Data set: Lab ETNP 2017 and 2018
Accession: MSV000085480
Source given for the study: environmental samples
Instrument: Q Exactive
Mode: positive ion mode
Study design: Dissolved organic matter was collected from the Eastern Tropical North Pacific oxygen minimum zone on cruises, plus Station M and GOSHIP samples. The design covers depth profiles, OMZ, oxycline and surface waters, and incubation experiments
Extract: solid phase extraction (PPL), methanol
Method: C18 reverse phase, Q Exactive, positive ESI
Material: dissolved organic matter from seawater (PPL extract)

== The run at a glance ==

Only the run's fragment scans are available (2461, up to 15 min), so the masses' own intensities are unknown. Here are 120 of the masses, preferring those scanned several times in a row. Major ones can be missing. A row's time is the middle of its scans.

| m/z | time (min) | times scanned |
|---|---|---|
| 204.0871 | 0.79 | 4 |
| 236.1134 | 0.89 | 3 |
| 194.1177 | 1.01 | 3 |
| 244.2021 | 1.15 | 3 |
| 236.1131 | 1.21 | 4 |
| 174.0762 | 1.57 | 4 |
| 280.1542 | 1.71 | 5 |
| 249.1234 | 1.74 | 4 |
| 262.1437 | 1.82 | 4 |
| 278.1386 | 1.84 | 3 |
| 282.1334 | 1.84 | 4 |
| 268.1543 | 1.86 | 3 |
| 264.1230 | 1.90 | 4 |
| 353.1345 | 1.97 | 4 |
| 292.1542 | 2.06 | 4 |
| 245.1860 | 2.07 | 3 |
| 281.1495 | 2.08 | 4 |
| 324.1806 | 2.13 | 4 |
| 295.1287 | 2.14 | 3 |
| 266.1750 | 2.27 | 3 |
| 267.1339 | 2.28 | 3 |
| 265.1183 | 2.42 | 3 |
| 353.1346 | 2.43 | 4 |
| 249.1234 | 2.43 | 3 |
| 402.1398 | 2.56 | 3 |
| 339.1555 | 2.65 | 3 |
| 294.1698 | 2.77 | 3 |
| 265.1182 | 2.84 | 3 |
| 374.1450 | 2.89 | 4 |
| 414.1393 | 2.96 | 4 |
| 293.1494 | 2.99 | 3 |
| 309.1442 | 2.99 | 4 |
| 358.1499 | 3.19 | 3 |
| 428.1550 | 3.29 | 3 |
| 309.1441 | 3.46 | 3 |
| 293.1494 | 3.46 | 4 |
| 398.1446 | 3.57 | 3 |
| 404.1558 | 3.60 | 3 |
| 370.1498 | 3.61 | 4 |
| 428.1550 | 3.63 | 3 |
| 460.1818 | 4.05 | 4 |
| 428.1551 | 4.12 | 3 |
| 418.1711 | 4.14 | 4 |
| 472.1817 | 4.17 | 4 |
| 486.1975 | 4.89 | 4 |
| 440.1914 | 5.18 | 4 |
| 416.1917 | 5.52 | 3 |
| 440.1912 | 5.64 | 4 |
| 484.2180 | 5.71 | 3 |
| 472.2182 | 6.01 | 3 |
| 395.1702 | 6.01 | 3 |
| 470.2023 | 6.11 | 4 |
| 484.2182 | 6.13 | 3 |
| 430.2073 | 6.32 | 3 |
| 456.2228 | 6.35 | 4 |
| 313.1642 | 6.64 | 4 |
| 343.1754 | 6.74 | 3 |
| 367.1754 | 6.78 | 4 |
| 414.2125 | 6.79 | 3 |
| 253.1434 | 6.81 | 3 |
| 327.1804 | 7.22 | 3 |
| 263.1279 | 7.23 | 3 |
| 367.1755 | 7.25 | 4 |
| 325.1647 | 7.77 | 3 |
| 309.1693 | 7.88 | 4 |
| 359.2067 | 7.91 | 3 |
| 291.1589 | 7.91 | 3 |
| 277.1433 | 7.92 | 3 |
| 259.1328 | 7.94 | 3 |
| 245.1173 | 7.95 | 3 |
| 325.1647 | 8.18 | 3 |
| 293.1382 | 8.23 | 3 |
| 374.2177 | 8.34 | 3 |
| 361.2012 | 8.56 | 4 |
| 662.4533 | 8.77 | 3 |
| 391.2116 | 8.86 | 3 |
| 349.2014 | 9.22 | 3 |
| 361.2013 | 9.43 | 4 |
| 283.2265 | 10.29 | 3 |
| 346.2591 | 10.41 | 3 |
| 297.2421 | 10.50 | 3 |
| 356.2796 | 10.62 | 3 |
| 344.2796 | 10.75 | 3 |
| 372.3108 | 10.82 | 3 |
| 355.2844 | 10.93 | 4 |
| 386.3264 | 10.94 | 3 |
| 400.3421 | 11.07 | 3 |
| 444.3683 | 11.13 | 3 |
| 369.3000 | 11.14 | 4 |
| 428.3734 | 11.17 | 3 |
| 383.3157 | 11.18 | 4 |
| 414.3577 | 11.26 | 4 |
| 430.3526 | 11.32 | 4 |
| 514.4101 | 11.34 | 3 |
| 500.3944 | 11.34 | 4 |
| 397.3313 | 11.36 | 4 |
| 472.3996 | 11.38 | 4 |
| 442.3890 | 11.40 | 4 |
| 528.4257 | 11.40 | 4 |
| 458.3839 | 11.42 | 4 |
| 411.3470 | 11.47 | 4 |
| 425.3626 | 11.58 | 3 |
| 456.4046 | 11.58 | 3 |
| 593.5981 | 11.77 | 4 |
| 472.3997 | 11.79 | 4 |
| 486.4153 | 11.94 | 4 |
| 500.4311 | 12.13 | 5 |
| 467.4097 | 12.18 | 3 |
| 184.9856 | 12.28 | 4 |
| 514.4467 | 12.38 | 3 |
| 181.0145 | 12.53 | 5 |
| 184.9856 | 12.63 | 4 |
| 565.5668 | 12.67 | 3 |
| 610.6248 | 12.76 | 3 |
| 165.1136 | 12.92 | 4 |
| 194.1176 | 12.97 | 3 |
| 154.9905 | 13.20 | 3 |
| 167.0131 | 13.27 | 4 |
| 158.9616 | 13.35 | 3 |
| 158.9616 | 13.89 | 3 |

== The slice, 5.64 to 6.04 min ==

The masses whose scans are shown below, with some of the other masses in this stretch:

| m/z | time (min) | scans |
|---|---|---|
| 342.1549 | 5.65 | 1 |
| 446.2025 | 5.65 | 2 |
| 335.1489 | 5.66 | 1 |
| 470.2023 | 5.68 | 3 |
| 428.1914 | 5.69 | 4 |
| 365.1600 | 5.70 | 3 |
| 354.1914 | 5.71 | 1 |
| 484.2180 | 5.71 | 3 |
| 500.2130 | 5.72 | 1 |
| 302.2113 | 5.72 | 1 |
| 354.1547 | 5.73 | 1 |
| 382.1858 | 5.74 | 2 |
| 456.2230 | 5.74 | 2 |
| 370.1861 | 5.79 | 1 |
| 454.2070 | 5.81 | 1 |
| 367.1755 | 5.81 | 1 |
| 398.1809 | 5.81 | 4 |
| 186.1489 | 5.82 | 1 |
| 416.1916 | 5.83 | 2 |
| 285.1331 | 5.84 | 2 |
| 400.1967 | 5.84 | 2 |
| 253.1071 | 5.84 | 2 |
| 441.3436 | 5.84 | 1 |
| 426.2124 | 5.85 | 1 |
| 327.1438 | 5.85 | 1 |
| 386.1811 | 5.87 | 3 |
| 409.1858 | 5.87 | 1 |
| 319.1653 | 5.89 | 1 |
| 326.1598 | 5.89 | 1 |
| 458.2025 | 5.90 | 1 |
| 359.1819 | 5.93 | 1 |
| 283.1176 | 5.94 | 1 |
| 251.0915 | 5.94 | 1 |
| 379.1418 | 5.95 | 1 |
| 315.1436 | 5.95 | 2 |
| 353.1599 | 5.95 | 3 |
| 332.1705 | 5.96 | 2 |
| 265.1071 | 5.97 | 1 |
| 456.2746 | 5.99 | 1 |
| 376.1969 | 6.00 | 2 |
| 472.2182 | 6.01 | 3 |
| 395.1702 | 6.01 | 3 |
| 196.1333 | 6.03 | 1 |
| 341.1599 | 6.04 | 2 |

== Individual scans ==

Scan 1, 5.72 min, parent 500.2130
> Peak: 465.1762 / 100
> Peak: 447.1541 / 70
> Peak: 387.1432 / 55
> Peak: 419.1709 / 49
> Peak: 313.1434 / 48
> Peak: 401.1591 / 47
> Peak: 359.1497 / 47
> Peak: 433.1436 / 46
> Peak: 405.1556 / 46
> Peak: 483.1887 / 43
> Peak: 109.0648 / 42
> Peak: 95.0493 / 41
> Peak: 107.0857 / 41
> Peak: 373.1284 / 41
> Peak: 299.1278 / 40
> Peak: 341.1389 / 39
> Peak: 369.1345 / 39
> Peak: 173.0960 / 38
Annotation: C23H34NO11+; most likely C23H30O11 as [M+NH4]+. No structure assigned. Confidence 0.98.
Peak formulas, by exact mass: 95.0493 C6H7O+ | 107.0857 C8H11+ | 109.0648 C7H9O+ | 173.0960 C12H13O+ | 341.1389 C20H21O5+ | 359.1497 C20H23O6+ | 369.1345 C21H21O6+ | 373.1284 C20H21O7+ | 387.1432 C21H23O7+ | 401.1591 C22H25O7+ | 405.1556 C21H25O8+ | 419.1709 C22H27O8+ | 465.1762 C23H29O10+ (loss of H2O + NH3)
Candidates for C23H30O11 [M+NH4]+, with the chance of each: COC(=O)C12OCC34C(CC5C(C)CC(=O)C(O)C5(C)C3C(O)C1O)OC(=O)C(OC(C)=O)C24 0.41 | C=C(C)C1CC2OC(=O)C(OC(C)=O)C3C4(C(=O)OC)OCC23C(C(O)C4O)C1(C)CC(=O)O 0.10 | COC(=O)C12OCC34C(CC5C(C)C(O)C(=O)CC5(C)C3C(O)C1O)OC(=O)C(OC(C)=O)C24 0.07 | not listed 0.42

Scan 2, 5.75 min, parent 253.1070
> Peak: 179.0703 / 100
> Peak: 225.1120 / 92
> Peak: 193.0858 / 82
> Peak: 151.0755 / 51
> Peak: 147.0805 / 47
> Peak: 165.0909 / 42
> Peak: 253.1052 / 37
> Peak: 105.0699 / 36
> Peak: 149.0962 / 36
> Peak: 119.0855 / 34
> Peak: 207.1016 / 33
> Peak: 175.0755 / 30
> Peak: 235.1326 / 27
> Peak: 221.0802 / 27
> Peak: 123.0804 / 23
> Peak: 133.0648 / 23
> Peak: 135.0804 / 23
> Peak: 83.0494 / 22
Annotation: The ion is C13H17O5+. Confidence 1.00.
Peak formulas, by exact mass: 83.0494 C5H7O+ | 105.0699 C8H9+ | 119.0855 C9H11+ | 123.0804 C8H11O+ | 133.0648 C9H9O+ | 135.0804 C9H11O+ | 147.0805 C10H11O+ | 149.0962 C10H13O+ | 151.0755 C9H11O2+ | 165.0909 C10H13O2+ (loss of C3H4O3) | 175.0755 C11H11O2+ (loss of C2H6O3) | 179.0703 C10H11O3+ (loss of C3H6O2) | 193.0858 C11H13O3+ (loss of C2H4O2) | 207.1016 C12H15O3+ (loss of CH2O2) | 221.0802 C12H13O4+ (loss of CH4O) | 225.1120 C12H17O4+ (loss of CO) | 253.1052 C13H17O5+ (precursor)

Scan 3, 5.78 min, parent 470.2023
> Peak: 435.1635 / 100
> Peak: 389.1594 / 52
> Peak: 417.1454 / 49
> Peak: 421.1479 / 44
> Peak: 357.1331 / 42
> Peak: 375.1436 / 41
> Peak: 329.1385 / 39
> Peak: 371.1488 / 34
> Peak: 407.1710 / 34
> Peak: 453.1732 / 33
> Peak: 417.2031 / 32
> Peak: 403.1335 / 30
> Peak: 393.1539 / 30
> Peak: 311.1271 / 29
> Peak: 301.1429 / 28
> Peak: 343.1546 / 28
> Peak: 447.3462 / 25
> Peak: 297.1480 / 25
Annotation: C22H32NO10+; most likely C22H28O10 as [M+NH4]+. No structure assigned. Confidence 0.97.
Peak formulas, by exact mass: 297.1480 C19H21O3+ | 301.1429 C18H21O4+ | 311.1271 C19H19O4+ | 329.1385 C19H21O5+ | 343.1546 C20H23O5+ | 357.1331 C20H21O6+ | 371.1488 C21H23O6+ | 375.1436 C20H23O7+ | 389.1594 C21H25O7+ | 393.1539 C20H25O8+ (loss of C2H7NO2) | 407.1710 C21H27O8+ (loss of CH5NO2) | 421.1479 C21H25O9+ | 435.1635 C22H27O9+ (loss of H2O + NH3)

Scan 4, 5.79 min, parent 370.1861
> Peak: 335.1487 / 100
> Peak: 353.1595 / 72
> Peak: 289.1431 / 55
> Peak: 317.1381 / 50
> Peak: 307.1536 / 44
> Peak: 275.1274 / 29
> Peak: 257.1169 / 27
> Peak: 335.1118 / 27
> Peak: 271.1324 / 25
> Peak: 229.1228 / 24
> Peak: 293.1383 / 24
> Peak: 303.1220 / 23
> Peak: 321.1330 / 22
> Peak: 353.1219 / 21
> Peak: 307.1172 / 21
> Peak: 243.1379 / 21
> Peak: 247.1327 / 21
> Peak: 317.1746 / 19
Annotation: C18H28NO7+; most likely C18H24O7 as [M+NH4]+. No structure assigned. Confidence 0.96.
Peak formulas, by exact mass: 229.1228 C15H17O2+ | 243.1379 C16H19O2+ | 247.1327 C15H19O3+ | 257.1169 C16H17O3+ | 271.1324 C17H19O3+ | 275.1274 C16H19O4+ | 289.1431 C17H21O4+ | 293.1383 C16H21O5+ (loss of C2H7NO2) | 303.1220 C17H19O5+ | 307.1172 C16H19O6+ | 307.1536 C17H23O5+ (loss of CH5NO2) | 317.1381 C18H21O5+ (loss of 2 H2O + NH3) | 321.1330 C17H21O6+ | 335.1487 C18H23O6+ (loss of H2O + NH3) | 353.1595 C18H25O7+ (loss of NH3)

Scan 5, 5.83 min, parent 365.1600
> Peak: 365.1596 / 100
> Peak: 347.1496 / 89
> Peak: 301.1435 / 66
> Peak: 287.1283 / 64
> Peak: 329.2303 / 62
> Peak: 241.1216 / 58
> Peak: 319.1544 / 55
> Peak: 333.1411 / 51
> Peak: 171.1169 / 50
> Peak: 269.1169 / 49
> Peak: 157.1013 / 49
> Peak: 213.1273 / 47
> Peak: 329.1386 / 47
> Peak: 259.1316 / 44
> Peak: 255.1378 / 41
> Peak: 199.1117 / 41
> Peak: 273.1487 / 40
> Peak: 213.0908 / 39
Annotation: The ion is C19H25O7+. Confidence 1.00.
Peak formulas, by exact mass: 157.1013 C12H13+ | 171.1169 C13H15+ | 199.1117 C14H15O+ | 213.0908 C14H13O2+ | 213.1273 C15H17O+ | 241.1216 C16H17O2+ | 255.1378 C17H19O2+ | 269.1169 C17H17O3+ | 273.1487 C17H21O3+ (loss of C2H4O4) | 287.1283 C17H19O4+ (loss of C2H6O3) | 301.1435 C18H21O4+ (loss of CH2O2 + H2O) | 319.1544 C18H23O5+ (loss of CH2O2) | 329.1386 C19H21O5+ (loss of 2 H2O) | 347.1496 C19H23O6+ (loss of H2O) | 365.1596 C19H25O7+ (precursor)

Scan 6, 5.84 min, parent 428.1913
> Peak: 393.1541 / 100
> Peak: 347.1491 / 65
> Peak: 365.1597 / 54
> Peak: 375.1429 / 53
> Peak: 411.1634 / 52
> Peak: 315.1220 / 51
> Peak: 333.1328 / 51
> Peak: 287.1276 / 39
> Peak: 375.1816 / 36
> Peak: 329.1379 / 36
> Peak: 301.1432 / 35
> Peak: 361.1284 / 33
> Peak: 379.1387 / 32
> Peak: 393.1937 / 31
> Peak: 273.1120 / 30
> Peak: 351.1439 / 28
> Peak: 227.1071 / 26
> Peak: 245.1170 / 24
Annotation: C20H30NO9+; most likely C20H26O9 as [M+NH4]+. No structure assigned. Confidence 0.98.
Peak formulas, by exact mass: 227.1071 C15H15O2+ | 245.1170 C15H17O3+ | 287.1276 C17H19O4+ | 301.1432 C18H21O4+ | 315.1220 C18H19O5+ | 329.1379 C19H21O5+ | 333.1328 C18H21O6+ | 347.1491 C19H23O6+ | 351.1439 C18H23O7+ (loss of C2H7NO2) | 361.1284 C19H21O7+ | 365.1597 C19H25O7+ (loss of CH5NO2) | 375.1429 C20H23O7+ (loss of 2 H2O + NH3) | 379.1387 C19H23O8+ | 393.1541 C20H25O8+ (loss of H2O + NH3) | 411.1634 C20H27O9+ (loss of NH3)

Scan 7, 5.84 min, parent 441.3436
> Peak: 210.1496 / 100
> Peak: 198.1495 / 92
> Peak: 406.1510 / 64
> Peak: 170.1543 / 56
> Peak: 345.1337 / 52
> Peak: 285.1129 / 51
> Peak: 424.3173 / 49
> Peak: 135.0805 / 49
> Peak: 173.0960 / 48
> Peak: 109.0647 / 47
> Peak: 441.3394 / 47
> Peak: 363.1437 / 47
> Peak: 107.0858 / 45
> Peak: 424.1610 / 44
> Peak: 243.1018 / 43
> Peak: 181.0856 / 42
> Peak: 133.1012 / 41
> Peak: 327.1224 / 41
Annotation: C23H45N4O4+; most likely C23H44N4O4 as [M+H]+. No structure assigned. A better scan would help confirm this. Confidence 0.90.
Peak formulas, by exact mass: 107.0858 C8H11+ | 109.0647 C7H9O+ | 133.1012 C10H13+ | 135.0805 C9H11O+ | 170.1543 C10H20NO+ | 173.0960 C12H13O+ | 181.0856 C10H13O3+ | 198.1495 C11H20NO2+ | 210.1496 C12H20NO2+ | 424.3173 C23H42N3O4+ (loss of NH3) | 441.3394 C23H45N4O4+ (precursor)

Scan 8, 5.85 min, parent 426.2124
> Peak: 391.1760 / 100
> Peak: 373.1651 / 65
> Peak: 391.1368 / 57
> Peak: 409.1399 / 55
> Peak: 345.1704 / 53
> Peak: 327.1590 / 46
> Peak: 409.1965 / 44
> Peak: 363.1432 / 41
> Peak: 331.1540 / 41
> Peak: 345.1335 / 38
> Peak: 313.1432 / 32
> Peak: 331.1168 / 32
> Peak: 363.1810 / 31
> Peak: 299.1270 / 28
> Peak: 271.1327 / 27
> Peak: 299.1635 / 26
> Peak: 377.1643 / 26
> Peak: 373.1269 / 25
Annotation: C21H32NO8+; most likely C21H28O8 as [M+NH4]+. No structure assigned. Confidence 0.95.
Peak formulas, by exact mass: 299.1270 C18H19O4+ | 299.1635 C19H23O3+ | 313.1432 C19H21O4+ | 327.1590 C20H23O4+ | 331.1168 C18H19O6+ | 331.1540 C19H23O5+ | 345.1335 C19H21O6+ | 345.1704 C20H25O5+ | 363.1432 C19H23O7+ | 363.1810 C20H27O6+ (loss of CH5NO2) | 373.1651 C21H25O6+ (loss of 2 H2O + NH3) | 391.1760 C21H27O7+ (loss of H2O + NH3)

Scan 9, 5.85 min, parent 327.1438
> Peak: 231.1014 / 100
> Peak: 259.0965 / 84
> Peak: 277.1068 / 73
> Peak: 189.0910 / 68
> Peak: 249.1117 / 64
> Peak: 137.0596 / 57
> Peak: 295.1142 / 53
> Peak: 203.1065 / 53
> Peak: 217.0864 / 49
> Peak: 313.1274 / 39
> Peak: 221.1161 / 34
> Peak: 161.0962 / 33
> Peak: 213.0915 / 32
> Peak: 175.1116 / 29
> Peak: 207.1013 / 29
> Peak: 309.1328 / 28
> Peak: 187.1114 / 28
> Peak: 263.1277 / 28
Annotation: C16H23O7+; most likely C16H22O7 as [M+H]+. No structure assigned. Confidence 0.95.
Peak formulas, by exact mass: 137.0596 C8H9O2+ | 161.0962 C11H13O+ | 175.1116 C12H15O+ | 187.1114 C13H15O+ | 189.0910 C12H13O2+ | 203.1065 C13H15O2+ | 207.1013 C12H15O3+ | 213.0915 C14H13O2+ | 217.0864 C13H13O3+ | 231.1014 C14H15O3+ | 249.1117 C14H17O4+ (loss of C2H6O3) | 259.0965 C15H15O4+ | 263.1277 C15H19O4+ (loss of CH2O2 + H2O) | 277.1068 C15H17O5+ | 309.1328 C16H21O6+ (loss of H2O) | 313.1274 C15H21O7+ (loss of CH2)

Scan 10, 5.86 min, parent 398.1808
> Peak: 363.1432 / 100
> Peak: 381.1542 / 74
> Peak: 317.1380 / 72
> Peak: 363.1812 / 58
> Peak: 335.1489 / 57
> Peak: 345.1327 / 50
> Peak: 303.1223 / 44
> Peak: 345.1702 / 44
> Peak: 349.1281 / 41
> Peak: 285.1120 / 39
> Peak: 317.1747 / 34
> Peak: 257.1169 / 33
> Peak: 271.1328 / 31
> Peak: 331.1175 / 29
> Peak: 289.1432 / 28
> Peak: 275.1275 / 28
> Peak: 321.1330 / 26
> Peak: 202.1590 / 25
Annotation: The ion is C19H28NO8+. Confidence 1.00.
Peak formulas, by exact mass: 202.1590 C14H20N+ | 257.1169 C16H17O3+ | 271.1328 C17H19O3+ | 275.1275 C16H19O4+ | 285.1120 C17H17O4+ | 289.1432 C17H21O4+ | 303.1223 C17H19O5+ | 317.1380 C18H21O5+ | 321.1330 C17H21O6+ (loss of C2H7NO2) | 331.1175 C18H19O6+ | 335.1489 C18H23O6+ (loss of CH5NO2) | 345.1327 C19H21O6+ (loss of 2 H2O + NH3) | 349.1281 C18H21O7+ | 363.1432 C19H23O7+ (loss of H2O + NH3) | 381.1542 C19H25O8+ (loss of NH3)

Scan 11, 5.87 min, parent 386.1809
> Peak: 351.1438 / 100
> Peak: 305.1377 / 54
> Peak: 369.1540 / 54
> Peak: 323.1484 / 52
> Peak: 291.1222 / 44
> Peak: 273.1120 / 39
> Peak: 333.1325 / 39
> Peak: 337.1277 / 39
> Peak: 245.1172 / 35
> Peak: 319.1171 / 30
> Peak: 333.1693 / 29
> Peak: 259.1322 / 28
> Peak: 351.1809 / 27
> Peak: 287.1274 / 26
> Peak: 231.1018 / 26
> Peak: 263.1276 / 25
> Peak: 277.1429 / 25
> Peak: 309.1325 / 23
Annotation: C18H28NO8+; most likely C18H24O8 as [M+NH4]+. No structure assigned. Confidence 0.99.
Peak formulas, by exact mass: 245.1172 C15H17O3+ | 259.1322 C16H19O3+ | 263.1276 C15H19O4+ | 273.1120 C16H17O4+ | 277.1429 C16H21O4+ | 287.1274 C17H19O4+ | 291.1222 C16H19O5+ | 305.1377 C17H21O5+ | 309.1325 C16H21O6+ (loss of C2H7NO2) | 319.1171 C17H19O6+ | 323.1484 C17H23O6+ (loss of CH5NO2) | 333.1325 C18H21O6+ (loss of 2 H2O + NH3) | 337.1277 C17H21O7+ | 351.1438 C18H23O7+ (loss of H2O + NH3) | 369.1540 C18H25O8+ (loss of NH3)

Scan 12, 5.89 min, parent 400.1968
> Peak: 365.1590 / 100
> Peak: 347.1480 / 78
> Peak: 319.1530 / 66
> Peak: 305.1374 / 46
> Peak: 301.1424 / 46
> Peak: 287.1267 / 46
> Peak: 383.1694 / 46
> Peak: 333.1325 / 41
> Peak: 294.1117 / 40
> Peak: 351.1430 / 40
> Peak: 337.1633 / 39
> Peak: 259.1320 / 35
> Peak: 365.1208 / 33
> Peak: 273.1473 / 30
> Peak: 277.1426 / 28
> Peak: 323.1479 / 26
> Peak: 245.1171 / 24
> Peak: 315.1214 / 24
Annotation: C19H30NO8+; most likely C19H26O8 as [M+NH4]+. No structure assigned. Confidence 0.98.
Peak formulas, by exact mass: 259.1320 C16H19O3+ | 277.1426 C16H21O4+ | 287.1267 C17H19O4+ | 301.1424 C18H21O4+ | 305.1374 C17H21O5+ | 315.1214 C18H19O5+ | 319.1530 C18H23O5+ | 323.1479 C17H23O6+ (loss of C2H7NO2) | 333.1325 C18H21O6+ | 337.1633 C18H25O6+ (loss of CH5NO2) | 347.1480 C19H23O6+ (loss of 2 H2O + NH3) | 351.1430 C18H23O7+ | 365.1590 C19H25O7+ (loss of H2O + NH3) | 383.1694 C19H27O8+ (loss of NH3)

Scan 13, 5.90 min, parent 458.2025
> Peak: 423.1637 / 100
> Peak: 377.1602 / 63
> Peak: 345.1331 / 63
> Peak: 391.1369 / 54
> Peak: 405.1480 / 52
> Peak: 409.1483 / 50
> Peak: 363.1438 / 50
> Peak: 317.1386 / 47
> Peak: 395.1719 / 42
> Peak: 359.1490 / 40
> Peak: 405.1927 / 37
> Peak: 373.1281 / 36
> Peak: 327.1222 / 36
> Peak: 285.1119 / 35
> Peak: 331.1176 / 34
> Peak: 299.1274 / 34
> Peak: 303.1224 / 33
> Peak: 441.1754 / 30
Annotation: C21H32NO10+; most likely C21H28O10 as [M+NH4]+. No structure assigned. Confidence 0.98.
Peak formulas, by exact mass: 299.1274 C18H19O4+ | 317.1386 C18H21O5+ | 327.1222 C19H19O5+ | 331.1176 C18H19O6+ | 345.1331 C19H21O6+ | 359.1490 C20H23O6+ | 363.1438 C19H23O7+ | 373.1281 C20H21O7+ | 377.1602 C20H25O7+ | 409.1483 C20H25O9+ | 423.1637 C21H27O9+ (loss of H2O + NH3) | 441.1754 C21H29O10+ (loss of NH3)

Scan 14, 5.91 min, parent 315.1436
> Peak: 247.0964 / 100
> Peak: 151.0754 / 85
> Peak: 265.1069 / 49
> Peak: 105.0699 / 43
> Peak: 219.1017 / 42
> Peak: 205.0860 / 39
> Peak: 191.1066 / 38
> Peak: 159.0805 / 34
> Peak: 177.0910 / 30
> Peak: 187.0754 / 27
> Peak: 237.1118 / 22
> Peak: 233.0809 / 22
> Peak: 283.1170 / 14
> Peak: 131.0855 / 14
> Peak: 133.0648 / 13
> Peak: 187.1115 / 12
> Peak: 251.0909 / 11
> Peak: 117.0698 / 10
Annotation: C15H23O7+; most likely C15H22O7 as [M+H]+. No structure assigned. Confidence 0.96.
Peak formulas, by exact mass: 105.0699 C8H9+ | 117.0698 C9H9+ | 131.0855 C10H11+ | 133.0648 C9H9O+ | 151.0754 C9H11O2+ | 159.0805 C11H11O+ | 177.0910 C11H13O2+ | 187.0754 C12H11O2+ | 187.1115 C13H15O+ | 191.1066 C12H15O2+ | 205.0860 C12H13O3+ | 219.1017 C13H15O3+ | 233.0809 C13H13O4+ | 237.1118 C13H17O4+ (loss of C2H6O3) | 247.0964 C14H15O4+ | 251.0909 C13H15O5+ | 265.1069 C14H17O5+ | 283.1170 C14H19O6+ (loss of CH4O)

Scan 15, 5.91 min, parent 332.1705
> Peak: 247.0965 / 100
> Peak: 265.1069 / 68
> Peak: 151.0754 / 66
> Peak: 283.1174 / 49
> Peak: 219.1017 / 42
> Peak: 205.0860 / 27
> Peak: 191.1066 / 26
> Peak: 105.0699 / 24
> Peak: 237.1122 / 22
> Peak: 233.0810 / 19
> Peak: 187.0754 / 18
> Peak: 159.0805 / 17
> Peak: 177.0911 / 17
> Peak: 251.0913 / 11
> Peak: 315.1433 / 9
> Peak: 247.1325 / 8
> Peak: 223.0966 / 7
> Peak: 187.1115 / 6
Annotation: Elutes with scan 14, and the two masses fit one molecule, C15H22O7, as [M+H]+ there and [M+NH4]+ here. That would make the ion C15H26NO7+.
Peak formulas, by exact mass: 105.0699 C8H9+ | 151.0754 C9H11O2+ | 159.0805 C11H11O+ | 177.0911 C11H13O2+ | 187.0754 C12H11O2+ | 187.1115 C13H15O+ | 191.1066 C12H15O2+ | 205.0860 C12H13O3+ | 219.1017 C13H15O3+ | 223.0966 C12H15O4+ | 233.0810 C13H13O4+ | 237.1122 C13H17O4+ | 247.0965 C14H15O4+ | 251.0913 C13H15O5+ | 265.1069 C14H17O5+ | 283.1174 C14H19O6+ | 315.1433 C15H23O7+ (loss of NH3)

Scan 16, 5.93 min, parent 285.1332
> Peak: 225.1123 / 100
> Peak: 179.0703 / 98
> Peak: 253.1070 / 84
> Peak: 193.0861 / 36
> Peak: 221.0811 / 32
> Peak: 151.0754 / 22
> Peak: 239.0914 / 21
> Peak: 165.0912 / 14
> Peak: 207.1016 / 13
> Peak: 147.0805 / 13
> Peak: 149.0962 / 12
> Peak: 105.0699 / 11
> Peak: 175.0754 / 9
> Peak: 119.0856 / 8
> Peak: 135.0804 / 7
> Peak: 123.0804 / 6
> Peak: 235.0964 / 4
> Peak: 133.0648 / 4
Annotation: C14H21O6+; most likely C14H20O6 as [M+H]+. No structure assigned. Confidence 0.99.
Peak formulas, by exact mass: 105.0699 C8H9+ | 119.0856 C9H11+ | 123.0804 C8H11O+ | 133.0648 C9H9O+ | 135.0804 C9H11O+ | 147.0805 C10H11O+ | 149.0962 C10H13O+ | 151.0754 C9H11O2+ | 165.0912 C10H13O2+ | 175.0754 C11H11O2+ | 179.0703 C10H11O3+ | 193.0861 C11H13O3+ (loss of C3H8O3) | 207.1016 C12H15O3+ (loss of C2H6O3) | 221.0811 C12H13O4+ | 225.1123 C12H17O4+ (loss of C2H4O2) | 235.0964 C13H15O4+ | 239.0914 C12H15O5+ (loss of C2H6O) | 253.1070 C13H17O5+ (loss of CH4O)

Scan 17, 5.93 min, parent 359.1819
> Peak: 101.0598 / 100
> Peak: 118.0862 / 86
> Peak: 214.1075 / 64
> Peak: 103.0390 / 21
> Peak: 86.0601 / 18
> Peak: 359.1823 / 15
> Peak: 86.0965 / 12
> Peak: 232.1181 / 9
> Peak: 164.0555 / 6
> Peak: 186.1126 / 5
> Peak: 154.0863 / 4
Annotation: The ion is C16H27N2O7+. Confidence 0.90.
Peak formulas, by exact mass: 86.0601 C4H8NO+ | 86.0965 C5H12N+ | 101.0598 C5H9O2+ | 103.0390 C4H7O3+ | 118.0862 C5H12NO2+ | 154.0863 C8H12NO2+ | 164.0555 C5H10NO5+ | 186.1126 C9H16NO3+ | 214.1075 C10H16NO4+ | 232.1181 C10H18NO5+ | 359.1823 C16H27N2O7+ (precursor)

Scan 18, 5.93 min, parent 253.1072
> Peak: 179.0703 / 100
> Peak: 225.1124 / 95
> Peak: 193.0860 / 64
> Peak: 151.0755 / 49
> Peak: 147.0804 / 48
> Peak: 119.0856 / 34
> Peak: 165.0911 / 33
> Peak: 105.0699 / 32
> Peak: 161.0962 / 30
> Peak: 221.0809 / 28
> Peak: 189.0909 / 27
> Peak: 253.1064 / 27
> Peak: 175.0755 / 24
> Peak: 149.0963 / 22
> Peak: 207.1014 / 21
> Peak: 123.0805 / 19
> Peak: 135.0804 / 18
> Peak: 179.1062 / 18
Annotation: The ion is C13H17O5+. Confidence 1.00.
Peak formulas, by exact mass: 105.0699 C8H9+ | 119.0856 C9H11+ | 123.0805 C8H11O+ | 135.0804 C9H11O+ | 147.0804 C10H11O+ | 149.0963 C10H13O+ | 151.0755 C9H11O2+ | 161.0962 C11H13O+ (loss of C2H4O4) | 165.0911 C10H13O2+ (loss of C3H4O3) | 175.0755 C11H11O2+ (loss of C2H6O3) | 179.0703 C10H11O3+ (loss of C3H6O2) | 179.1062 C11H15O2+ (loss of C2H2O3) | 189.0909 C12H13O2+ (loss of CH2O2 + H2O) | 193.0860 C11H13O3+ (loss of C2H4O2) | 207.1014 C12H15O3+ (loss of CH2O2) | 221.0809 C12H13O4+ (loss of CH4O) | 225.1124 C12H17O4+ (loss of CO) | 253.1064 C13H17O5+ (precursor)

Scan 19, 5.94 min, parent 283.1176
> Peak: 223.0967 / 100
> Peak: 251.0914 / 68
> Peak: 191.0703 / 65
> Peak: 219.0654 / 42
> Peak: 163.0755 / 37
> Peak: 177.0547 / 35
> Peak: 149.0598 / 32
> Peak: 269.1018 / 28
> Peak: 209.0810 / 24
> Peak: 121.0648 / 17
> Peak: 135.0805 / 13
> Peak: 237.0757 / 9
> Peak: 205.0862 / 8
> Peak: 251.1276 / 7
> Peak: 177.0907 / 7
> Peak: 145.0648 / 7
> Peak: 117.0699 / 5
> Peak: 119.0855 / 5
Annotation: The ion is C14H19O6+. Confidence 1.00.
Peak formulas, by exact mass: 117.0699 C9H9+ | 119.0855 C9H11+ | 121.0648 C8H9O+ | 135.0805 C9H11O+ | 145.0648 C10H9O+ | 149.0598 C9H9O2+ | 163.0755 C10H11O2+ | 177.0547 C10H9O3+ | 177.0907 C11H13O2+ | 191.0703 C11H11O3+ (loss of C3H8O3) | 205.0862 C12H13O3+ (loss of C2H6O3) | 209.0810 C11H13O4+ (loss of C3H6O2) | 219.0654 C12H11O4+ | 223.0967 C12H15O4+ (loss of C2H4O2) | 237.0757 C12H13O5+ (loss of C2H6O) | 251.0914 C13H15O5+ (loss of CH4O) | 269.1018 C13H17O6+ (loss of CH2)

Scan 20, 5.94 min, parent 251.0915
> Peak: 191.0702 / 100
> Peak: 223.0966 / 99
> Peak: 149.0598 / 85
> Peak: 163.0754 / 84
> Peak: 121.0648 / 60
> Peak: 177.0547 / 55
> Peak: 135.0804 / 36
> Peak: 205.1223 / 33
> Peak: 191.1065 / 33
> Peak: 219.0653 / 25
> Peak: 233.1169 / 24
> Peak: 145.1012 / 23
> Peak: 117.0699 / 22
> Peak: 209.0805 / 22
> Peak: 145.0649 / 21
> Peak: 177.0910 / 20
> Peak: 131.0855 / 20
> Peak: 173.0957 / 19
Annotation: The ion is C13H15O5+. Confidence 1.00.
Peak formulas, by exact mass: 117.0699 C9H9+ | 121.0648 C8H9O+ | 131.0855 C10H11+ | 135.0804 C9H11O+ | 145.0649 C10H9O+ | 145.1012 C11H13+ | 149.0598 C9H9O2+ | 163.0754 C10H11O2+ (loss of C3H4O3) | 173.0957 C12H13O+ (loss of CH2O4) | 177.0547 C10H9O3+ (loss of C3H6O2) | 177.0910 C11H13O2+ (loss of C2H2O3) | 191.0702 C11H11O3+ (loss of C2H4O2) | 209.0805 C11H13O4+ (loss of C2H2O) | 219.0653 C12H11O4+ (loss of CH4O) | 223.0966 C12H15O4+ (loss of CO)

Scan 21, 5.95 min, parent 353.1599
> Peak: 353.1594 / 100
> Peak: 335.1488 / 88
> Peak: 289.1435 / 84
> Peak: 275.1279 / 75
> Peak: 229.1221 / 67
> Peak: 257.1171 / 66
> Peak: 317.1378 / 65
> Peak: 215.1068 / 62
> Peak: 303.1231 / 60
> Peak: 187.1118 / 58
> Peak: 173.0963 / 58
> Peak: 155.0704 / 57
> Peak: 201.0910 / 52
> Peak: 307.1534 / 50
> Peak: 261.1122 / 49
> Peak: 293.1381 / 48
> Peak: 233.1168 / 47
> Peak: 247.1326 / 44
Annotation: C18H25O7+; most likely C18H24O7 as [M+H]+. No structure assigned. Confidence 0.96.
Peak formulas, by exact mass: 155.0704 C8H11O3+ | 173.0963 C12H13O+ | 187.1118 C13H15O+ | 201.0910 C13H13O2+ | 215.1068 C14H15O2+ | 229.1221 C15H17O2+ | 233.1168 C14H17O3+ | 247.1326 C15H19O3+ | 257.1171 C16H17O3+ | 261.1122 C15H17O4+ (loss of C3H8O3) | 275.1279 C16H19O4+ (loss of C2H6O3) | 289.1435 C17H21O4+ (loss of CH2O2 + H2O) | 293.1381 C16H21O5+ (loss of C2H4O2) | 303.1231 C17H19O5+ | 307.1534 C17H23O5+ (loss of CH2O2) | 317.1378 C18H21O5+ (loss of 2 H2O) | 335.1488 C18H23O6+ (loss of H2O) | 353.1594 C18H25O7+ (precursor)

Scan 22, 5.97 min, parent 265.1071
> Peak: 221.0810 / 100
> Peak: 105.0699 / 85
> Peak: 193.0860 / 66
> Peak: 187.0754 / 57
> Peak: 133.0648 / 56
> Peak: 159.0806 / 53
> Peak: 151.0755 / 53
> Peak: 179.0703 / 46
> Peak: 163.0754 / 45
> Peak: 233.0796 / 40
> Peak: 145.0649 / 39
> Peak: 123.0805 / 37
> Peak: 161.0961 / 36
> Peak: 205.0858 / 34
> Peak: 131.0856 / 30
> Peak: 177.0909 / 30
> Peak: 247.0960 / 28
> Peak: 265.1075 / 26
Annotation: The ion is C14H17O5+. Confidence 1.00.
Peak formulas, by exact mass: 105.0699 C8H9+ | 123.0805 C8H11O+ | 131.0856 C10H11+ | 133.0648 C9H9O+ | 145.0649 C10H9O+ | 151.0755 C9H11O2+ | 159.0806 C11H11O+ | 161.0961 C11H13O+ | 163.0754 C10H11O2+ | 177.0909 C11H13O2+ (loss of C3H4O3) | 179.0703 C10H11O3+ (loss of C4H6O2) | 187.0754 C12H11O2+ (loss of C2H6O3) | 193.0860 C11H13O3+ (loss of C3H4O2) | 205.0858 C12H13O3+ (loss of C2H4O2) | 221.0810 C12H13O4+ (loss of C2H4O) | 247.0960 C14H15O4+ (loss of H2O) | 265.1075 C14H17O5+ (precursor)

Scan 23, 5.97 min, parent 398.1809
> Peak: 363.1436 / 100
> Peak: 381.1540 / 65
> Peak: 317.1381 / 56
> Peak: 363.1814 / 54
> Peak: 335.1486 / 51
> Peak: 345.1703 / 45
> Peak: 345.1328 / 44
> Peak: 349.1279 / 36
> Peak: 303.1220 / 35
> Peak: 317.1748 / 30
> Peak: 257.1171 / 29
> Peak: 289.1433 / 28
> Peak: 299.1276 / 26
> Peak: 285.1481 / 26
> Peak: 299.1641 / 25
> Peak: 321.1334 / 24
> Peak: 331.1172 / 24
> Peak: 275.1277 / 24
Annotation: C19H28NO8+; most likely C19H24O8 as [M+NH4]+. No structure assigned. Confidence 0.99.
Peak formulas, by exact mass: 257.1171 C16H17O3+ | 275.1277 C16H19O4+ | 285.1481 C18H21O3+ | 289.1433 C17H21O4+ | 299.1276 C18H19O4+ | 303.1220 C17H19O5+ | 317.1381 C18H21O5+ | 321.1334 C17H21O6+ (loss of C2H7NO2) | 331.1172 C18H19O6+ | 335.1486 C18H23O6+ (loss of CH5NO2) | 345.1328 C19H21O6+ (loss of 2 H2O + NH3) | 349.1279 C18H21O7+ | 363.1436 C19H23O7+ (loss of H2O + NH3) | 381.1540 C19H25O8+ (loss of NH3)

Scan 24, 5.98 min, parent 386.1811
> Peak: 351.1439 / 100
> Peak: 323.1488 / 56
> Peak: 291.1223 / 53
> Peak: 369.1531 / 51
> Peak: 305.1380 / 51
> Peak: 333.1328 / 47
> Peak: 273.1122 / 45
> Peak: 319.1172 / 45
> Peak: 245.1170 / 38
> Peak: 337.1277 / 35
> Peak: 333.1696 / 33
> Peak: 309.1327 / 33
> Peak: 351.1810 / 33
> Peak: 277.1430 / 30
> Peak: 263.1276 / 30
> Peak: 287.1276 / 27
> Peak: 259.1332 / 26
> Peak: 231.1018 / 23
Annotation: C18H28NO8+; most likely C18H24O8 as [M+NH4]+. No structure assigned. Confidence 1.00.
Peak formulas, by exact mass: 245.1170 C15H17O3+ | 259.1332 C16H19O3+ | 263.1276 C15H19O4+ | 273.1122 C16H17O4+ | 277.1430 C16H21O4+ | 287.1276 C17H19O4+ | 291.1223 C16H19O5+ | 305.1380 C17H21O5+ | 309.1327 C16H21O6+ (loss of C2H7NO2) | 319.1172 C17H19O6+ | 323.1488 C17H23O6+ (loss of CH5NO2) | 333.1328 C18H21O6+ (loss of 2 H2O + NH3) | 337.1277 C17H21O7+ | 351.1439 C18H23O7+ (loss of H2O + NH3) | 369.1531 C18H25O8+ (loss of NH3)

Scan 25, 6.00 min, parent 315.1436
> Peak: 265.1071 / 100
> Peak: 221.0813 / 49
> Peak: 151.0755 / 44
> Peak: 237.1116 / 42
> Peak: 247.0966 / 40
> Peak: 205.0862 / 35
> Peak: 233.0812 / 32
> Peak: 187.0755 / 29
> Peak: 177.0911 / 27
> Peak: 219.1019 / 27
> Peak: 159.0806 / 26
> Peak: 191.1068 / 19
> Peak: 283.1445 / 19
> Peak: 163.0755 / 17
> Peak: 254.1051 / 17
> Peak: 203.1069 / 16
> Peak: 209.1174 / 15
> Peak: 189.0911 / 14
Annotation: C15H23O7+; most likely C15H22O7 as [M+H]+. No structure assigned. Confidence 0.96.
Peak formulas, by exact mass: 151.0755 C9H11O2+ | 159.0806 C11H11O+ | 163.0755 C10H11O2+ | 177.0911 C11H13O2+ | 187.0755 C12H11O2+ | 189.0911 C12H13O2+ | 191.1068 C12H15O2+ | 203.1069 C13H15O2+ | 205.0862 C12H13O3+ | 209.1174 C12H17O3+ | 219.1019 C13H15O3+ | 221.0813 C12H13O4+ | 233.0812 C13H13O4+ | 237.1116 C13H17O4+ (loss of C2H6O3) | 247.0966 C14H15O4+ | 265.1071 C14H17O5+

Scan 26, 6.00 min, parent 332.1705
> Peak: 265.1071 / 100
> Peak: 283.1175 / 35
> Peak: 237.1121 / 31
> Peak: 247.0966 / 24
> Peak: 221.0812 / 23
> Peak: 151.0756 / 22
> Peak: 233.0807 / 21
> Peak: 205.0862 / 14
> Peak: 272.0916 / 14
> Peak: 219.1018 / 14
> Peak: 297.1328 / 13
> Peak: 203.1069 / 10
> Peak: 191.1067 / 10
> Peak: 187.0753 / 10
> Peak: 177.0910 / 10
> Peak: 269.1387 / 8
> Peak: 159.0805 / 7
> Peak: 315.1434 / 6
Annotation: Comes out with scan 14, and the two masses fit one molecule, C15H22O7, as [M+H]+ there and [M+NH4]+ here. The ion is then C15H26NO7+.
Peak formulas, by exact mass: 151.0756 C9H11O2+ | 159.0805 C11H11O+ | 177.0910 C11H13O2+ | 187.0753 C12H11O2+ | 191.1067 C12H15O2+ | 203.1069 C13H15O2+ | 205.0862 C12H13O3+ | 219.1018 C13H15O3+ | 221.0812 C12H13O4+ | 233.0807 C13H13O4+ | 237.1121 C13H17O4+ | 247.0966 C14H15O4+ | 265.1071 C14H17O5+ | 269.1387 C14H21O5+ (loss of CH5NO2) | 283.1175 C14H19O6+ | 297.1328 C15H21O6+ (loss of H2O + NH3) | 315.1434 C15H23O7+ (loss of NH3)

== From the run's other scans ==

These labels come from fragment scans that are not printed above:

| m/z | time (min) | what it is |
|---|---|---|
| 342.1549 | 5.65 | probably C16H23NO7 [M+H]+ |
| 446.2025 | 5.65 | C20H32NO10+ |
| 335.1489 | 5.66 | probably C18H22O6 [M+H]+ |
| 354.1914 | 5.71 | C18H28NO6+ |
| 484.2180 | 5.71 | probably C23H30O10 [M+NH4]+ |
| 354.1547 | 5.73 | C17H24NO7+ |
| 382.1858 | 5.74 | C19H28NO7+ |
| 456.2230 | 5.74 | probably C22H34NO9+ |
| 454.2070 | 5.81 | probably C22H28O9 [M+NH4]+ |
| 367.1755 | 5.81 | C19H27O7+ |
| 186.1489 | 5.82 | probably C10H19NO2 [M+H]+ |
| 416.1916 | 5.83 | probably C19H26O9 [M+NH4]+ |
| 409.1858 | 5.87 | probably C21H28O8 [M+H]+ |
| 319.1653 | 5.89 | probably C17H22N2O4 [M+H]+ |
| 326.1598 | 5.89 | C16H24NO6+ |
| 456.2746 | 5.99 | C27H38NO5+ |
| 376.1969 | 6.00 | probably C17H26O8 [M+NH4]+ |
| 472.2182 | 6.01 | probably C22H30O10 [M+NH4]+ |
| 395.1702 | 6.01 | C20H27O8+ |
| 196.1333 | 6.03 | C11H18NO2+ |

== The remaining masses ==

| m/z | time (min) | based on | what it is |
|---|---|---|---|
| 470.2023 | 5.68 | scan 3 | probably C22H28O10 [M+NH4]+ |
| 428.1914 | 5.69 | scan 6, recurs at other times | probably C20H26O9 [M+NH4]+ (perhaps background, or a peak's tail) |
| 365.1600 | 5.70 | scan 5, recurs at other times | C19H25O7+ (perhaps background, or a peak's tail) |
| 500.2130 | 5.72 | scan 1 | probably C23H30O11 [M+NH4]+ |
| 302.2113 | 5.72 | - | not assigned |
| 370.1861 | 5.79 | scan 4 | probably C18H24O7 [M+NH4]+ |
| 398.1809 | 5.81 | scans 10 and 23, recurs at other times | probably C19H24O8 [M+NH4]+ (perhaps background, or a peak's tail) |
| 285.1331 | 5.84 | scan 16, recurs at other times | probably C14H20O6 [M+H]+ (perhaps background, or a peak's tail) |
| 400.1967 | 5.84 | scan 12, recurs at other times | probably C19H26O8 [M+NH4]+ (perhaps background, or a peak's tail) |
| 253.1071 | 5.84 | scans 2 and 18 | C13H17O5+ |
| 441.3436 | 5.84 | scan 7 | probably C23H44N4O4 [M+H]+ |
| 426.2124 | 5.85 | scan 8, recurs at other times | probably C21H28O8 [M+NH4]+ (perhaps background, or a peak's tail) |
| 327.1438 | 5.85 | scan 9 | probably C16H22O7 [M+H]+ |
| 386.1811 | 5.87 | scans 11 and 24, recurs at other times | probably C18H24O8 [M+NH4]+ (perhaps background, or a peak's tail) |
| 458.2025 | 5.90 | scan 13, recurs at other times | probably C21H28O10 [M+NH4]+ (perhaps background, or a peak's tail) |
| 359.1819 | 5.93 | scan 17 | C16H27N2O7+ |
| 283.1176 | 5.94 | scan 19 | C14H19O6+ |
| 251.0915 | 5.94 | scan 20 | C13H15O5+ |
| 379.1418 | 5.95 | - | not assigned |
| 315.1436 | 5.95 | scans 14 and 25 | probably C15H22O7 [M+H]+ |
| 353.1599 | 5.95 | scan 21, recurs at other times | probably C18H24O7 [M+H]+ (perhaps background, or a peak's tail) |
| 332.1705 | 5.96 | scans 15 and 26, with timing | probably [M+NH4]+ of the molecule that gives 315.1436 (C15H22O7) |
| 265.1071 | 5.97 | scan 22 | C14H17O5+ |
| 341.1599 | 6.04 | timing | probably [M+H-H2O]+ of the molecule that gives 376.1969 (C17H26O8) |

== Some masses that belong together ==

- At 5.95 min, 2 masses probably come from one molecule, C15H22O7: 315.1436 [M+H]+ and 332.1705 [M+NH4]+.
- At 6.00 min, 2 masses probably come from one molecule, C17H26O8: 376.1969 [M+NH4]+ and 341.1599 [M+H-H2O]+.